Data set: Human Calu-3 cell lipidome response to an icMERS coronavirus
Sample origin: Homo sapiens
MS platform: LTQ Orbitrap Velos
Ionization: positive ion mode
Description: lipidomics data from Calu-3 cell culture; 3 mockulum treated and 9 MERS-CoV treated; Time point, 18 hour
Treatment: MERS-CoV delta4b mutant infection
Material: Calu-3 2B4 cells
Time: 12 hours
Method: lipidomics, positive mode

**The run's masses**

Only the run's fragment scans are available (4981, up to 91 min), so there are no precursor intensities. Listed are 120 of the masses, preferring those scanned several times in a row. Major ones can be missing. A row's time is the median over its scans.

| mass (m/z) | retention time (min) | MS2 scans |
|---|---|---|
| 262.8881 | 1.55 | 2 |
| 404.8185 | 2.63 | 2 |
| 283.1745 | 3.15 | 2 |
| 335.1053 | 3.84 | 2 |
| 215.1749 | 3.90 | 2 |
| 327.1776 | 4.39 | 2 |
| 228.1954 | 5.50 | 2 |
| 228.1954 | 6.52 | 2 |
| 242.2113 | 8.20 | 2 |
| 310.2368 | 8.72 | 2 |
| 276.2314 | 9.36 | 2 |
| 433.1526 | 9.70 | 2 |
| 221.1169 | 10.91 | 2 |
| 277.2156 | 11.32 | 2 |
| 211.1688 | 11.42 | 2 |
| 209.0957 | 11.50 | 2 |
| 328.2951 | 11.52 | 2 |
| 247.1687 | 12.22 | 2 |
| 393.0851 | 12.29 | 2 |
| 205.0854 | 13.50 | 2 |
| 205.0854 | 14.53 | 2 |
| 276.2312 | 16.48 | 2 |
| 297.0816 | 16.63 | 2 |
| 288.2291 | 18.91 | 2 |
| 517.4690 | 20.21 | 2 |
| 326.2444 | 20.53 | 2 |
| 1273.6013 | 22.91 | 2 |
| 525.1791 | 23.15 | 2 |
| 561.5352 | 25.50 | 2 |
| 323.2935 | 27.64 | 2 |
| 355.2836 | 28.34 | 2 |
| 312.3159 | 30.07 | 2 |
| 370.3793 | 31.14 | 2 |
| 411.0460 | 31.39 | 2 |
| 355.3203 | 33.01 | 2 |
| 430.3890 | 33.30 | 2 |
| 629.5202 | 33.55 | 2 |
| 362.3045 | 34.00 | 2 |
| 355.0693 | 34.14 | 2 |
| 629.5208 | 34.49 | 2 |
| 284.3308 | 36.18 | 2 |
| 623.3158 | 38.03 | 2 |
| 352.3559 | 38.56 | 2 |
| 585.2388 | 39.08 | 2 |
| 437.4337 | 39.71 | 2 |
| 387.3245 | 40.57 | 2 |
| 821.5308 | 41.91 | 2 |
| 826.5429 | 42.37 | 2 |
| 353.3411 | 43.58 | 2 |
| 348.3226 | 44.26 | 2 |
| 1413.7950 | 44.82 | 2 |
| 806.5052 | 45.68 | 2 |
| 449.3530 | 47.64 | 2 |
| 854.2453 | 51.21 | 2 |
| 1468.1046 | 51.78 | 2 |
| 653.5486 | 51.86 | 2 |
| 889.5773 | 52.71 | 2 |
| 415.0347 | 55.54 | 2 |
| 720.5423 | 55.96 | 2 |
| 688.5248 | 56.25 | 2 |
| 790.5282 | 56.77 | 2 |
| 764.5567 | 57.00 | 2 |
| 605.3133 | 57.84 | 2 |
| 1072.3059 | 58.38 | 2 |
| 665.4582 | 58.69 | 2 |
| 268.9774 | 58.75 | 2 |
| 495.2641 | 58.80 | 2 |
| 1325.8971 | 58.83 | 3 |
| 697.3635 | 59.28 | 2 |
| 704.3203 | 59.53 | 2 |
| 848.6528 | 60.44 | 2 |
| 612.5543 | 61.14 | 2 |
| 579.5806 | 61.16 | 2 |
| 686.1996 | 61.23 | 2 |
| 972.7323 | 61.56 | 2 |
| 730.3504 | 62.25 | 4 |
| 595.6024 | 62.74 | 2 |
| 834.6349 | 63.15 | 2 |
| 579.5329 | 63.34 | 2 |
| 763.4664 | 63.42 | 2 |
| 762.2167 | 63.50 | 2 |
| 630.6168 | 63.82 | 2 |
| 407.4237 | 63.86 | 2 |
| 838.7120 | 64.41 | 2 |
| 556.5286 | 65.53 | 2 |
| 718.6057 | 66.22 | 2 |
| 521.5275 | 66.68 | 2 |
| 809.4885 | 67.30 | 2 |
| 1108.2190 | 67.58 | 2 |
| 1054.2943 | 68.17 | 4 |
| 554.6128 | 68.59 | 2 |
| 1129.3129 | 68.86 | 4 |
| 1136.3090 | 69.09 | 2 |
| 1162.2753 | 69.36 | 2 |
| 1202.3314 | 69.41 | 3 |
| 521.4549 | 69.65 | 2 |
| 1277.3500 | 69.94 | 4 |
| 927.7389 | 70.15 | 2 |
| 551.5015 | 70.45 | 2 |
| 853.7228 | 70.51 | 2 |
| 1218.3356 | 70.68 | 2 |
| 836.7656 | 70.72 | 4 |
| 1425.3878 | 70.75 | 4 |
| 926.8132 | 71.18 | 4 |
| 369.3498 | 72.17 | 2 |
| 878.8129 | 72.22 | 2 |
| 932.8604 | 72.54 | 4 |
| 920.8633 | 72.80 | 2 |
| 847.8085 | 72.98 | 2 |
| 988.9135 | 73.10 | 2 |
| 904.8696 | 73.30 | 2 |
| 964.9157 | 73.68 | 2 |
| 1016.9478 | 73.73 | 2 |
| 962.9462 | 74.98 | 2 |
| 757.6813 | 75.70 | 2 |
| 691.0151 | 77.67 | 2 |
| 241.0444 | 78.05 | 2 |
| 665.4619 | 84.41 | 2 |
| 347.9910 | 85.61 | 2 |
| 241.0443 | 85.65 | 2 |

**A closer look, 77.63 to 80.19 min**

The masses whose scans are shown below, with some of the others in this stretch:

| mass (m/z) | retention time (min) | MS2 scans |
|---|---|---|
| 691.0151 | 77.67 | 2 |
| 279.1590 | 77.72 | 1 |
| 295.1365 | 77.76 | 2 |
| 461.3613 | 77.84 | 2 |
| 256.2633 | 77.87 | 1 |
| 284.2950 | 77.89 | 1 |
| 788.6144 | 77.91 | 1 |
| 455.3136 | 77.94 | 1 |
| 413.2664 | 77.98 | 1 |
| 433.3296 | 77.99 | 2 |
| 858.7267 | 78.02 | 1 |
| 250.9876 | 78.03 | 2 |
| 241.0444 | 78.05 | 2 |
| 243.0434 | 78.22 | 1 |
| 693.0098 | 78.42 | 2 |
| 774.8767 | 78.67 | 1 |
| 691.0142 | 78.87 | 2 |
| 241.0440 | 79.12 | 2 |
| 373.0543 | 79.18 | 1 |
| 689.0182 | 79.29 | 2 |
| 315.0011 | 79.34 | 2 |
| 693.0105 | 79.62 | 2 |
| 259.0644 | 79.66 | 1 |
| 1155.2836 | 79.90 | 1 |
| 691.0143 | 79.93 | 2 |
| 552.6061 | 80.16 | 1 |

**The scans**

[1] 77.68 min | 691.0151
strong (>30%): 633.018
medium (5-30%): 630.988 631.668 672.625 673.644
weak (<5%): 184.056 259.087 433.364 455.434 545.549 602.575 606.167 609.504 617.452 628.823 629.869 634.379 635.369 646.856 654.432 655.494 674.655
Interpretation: Likely inorganic or metal-containing ion. A better scan would help confirm this. (p = 0.78)

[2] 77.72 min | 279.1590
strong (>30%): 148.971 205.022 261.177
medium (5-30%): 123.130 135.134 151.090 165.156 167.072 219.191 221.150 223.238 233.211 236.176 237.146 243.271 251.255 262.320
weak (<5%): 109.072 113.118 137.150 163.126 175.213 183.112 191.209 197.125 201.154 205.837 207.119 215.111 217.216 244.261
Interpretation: The ion is C16H23O4+. A better scan would help confirm this. Some main peaks are unassigned, so the spectrum may be mixed.

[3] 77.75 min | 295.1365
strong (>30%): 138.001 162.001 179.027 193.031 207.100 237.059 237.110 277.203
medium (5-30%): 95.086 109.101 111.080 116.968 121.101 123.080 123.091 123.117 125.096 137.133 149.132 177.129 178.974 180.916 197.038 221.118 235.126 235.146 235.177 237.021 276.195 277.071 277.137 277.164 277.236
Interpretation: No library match. No formula scored well. Fragments with one fitting formula: 149.132 C11H17+, 137.133 C10H17+, 125.096 C8H13O+, 123.117 C9H15+, 123.091 C7H11N2+, 121.101 C9H13+, 109.101 C8H13+, 95.086 C7H11+.

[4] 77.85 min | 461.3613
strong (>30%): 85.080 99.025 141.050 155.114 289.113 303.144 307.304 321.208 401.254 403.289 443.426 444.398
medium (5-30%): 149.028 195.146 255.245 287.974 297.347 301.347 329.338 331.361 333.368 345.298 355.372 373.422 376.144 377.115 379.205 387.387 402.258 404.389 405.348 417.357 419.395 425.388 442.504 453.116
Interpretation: Tentative composition C29H49O4+. A better scan would help confirm this. Some main peaks are unassigned, so the spectrum may be mixed.

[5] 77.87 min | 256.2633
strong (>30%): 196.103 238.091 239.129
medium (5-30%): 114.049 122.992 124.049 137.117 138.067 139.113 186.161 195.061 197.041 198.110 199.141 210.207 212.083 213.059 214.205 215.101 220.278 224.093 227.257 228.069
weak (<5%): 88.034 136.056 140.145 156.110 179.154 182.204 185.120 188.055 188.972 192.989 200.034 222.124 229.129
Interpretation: Tentative composition C16H34NO+. A better scan would help confirm this. Some main peaks are unassigned, so the spectrum may be mixed.

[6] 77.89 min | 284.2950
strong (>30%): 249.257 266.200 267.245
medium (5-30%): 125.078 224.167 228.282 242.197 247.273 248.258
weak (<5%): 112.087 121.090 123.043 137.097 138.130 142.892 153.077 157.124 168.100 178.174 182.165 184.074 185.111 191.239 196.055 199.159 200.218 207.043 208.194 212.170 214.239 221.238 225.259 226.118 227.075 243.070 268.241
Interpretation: Tentative composition C18H38NO+. A better scan would help confirm this. Some main peaks are unassigned, so the spectrum may be mixed.

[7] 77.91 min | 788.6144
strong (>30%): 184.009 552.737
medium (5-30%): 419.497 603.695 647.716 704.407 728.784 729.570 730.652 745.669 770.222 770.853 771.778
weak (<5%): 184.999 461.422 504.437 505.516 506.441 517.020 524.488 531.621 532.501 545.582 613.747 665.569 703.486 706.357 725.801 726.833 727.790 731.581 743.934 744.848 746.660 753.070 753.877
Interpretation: Tentative composition C44H87NO8P+.

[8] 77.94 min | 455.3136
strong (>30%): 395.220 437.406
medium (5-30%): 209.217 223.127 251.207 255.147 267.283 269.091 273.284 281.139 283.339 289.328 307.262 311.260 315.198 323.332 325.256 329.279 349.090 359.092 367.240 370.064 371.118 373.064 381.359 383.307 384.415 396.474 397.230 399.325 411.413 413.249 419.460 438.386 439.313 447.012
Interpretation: Tentative composition C27H44NaO4+. This ion alone may not settle the call. Some main peaks are unassigned, so the spectrum may be mixed.

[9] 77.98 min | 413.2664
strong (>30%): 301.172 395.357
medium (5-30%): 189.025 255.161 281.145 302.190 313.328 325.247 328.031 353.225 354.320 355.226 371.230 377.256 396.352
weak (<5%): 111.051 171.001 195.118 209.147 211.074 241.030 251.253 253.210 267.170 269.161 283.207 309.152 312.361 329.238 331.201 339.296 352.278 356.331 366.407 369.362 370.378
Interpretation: Tentative composition C24H38NaO4+. A better scan would help confirm this. Some main peaks are unassigned, so the spectrum may be mixed.

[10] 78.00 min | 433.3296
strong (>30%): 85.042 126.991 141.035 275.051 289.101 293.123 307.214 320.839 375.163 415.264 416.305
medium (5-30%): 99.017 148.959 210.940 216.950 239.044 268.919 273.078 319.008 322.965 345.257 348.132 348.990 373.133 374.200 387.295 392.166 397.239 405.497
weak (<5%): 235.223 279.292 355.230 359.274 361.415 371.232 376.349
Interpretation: Tentative composition C27H45O4+. A better scan would help confirm this. Some main peaks are unassigned, so the spectrum may be mixed.

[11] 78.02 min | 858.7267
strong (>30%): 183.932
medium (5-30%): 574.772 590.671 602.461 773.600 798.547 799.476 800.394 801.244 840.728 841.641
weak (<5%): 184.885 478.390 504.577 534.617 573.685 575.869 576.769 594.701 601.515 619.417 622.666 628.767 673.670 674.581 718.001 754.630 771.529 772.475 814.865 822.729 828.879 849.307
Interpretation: Tentative composition C50H101NO7P+. This ion alone may not settle the call. Some main peaks are unassigned, so the spectrum may be mixed.

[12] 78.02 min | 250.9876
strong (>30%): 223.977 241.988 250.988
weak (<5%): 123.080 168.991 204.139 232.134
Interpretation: Likely inorganic or metal-containing ion. (p = 0.80)

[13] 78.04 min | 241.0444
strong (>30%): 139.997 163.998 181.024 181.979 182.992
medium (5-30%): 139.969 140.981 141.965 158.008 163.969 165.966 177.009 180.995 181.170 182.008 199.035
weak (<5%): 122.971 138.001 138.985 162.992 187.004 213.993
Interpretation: Likely inorganic or metal-containing ion. A better scan would help confirm this. (p = 0.74)

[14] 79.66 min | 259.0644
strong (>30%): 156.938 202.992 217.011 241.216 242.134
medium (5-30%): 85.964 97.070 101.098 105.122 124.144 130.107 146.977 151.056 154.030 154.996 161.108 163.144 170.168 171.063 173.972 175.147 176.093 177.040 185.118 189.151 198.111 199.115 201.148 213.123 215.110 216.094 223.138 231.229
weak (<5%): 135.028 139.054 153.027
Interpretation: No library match. No formula scored well.

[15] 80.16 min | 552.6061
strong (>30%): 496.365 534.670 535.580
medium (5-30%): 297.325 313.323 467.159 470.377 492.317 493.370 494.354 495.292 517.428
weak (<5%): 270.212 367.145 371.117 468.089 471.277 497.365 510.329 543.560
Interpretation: Tentative composition C37H78NO+.

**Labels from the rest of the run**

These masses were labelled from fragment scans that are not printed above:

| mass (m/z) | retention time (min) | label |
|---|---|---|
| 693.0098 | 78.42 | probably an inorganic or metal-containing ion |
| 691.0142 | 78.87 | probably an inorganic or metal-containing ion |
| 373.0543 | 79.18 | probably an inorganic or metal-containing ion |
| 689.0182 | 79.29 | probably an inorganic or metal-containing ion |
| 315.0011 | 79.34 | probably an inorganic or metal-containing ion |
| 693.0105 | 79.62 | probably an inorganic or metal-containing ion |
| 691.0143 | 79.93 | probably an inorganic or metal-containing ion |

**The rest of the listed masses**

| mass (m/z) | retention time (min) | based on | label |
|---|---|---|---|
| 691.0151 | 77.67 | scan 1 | probably an inorganic or metal-containing ion |
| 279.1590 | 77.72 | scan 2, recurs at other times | probably C16H23O4+ (the spectrum may be mixed) (perhaps background, or a peak's tail) |
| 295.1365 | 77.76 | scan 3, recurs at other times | unknown (perhaps background, or a peak's tail) |
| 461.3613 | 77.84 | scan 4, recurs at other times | tentatively C29H49O4+ (the spectrum may be mixed) (perhaps background, or a peak's tail) |
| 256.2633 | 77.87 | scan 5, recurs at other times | tentatively C16H34NO+ (the spectrum may be mixed) (perhaps background, or a peak's tail) |
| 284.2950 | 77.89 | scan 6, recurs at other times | tentatively C18H38NO+ (the spectrum may be mixed) (perhaps background, or a peak's tail) |
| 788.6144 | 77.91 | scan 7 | tentatively C44H87NO8P+ |
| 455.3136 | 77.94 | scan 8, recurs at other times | tentatively C27H44NaO4+ (the spectrum may be mixed) (perhaps background, or a peak's tail) |
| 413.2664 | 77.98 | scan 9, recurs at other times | tentatively C24H38NaO4+ (the spectrum may be mixed) (perhaps background, or a peak's tail) |
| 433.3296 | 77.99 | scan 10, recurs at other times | tentatively C27H45O4+ (the spectrum may be mixed) (perhaps background, or a peak's tail) |
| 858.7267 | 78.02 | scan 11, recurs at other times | tentatively C50H101NO7P+ (the spectrum may be mixed) (perhaps background, or a peak's tail) |
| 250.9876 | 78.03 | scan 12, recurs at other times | probably an inorganic or metal-containing ion (perhaps background, or a peak's tail) |
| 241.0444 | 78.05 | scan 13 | probably an inorganic or metal-containing ion |
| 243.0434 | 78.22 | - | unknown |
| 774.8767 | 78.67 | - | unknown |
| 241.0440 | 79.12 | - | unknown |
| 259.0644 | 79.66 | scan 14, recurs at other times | unknown (perhaps background, or a peak's tail) |
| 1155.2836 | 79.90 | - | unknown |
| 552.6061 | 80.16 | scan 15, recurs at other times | tentatively C37H78NO+ (perhaps background, or a peak's tail) |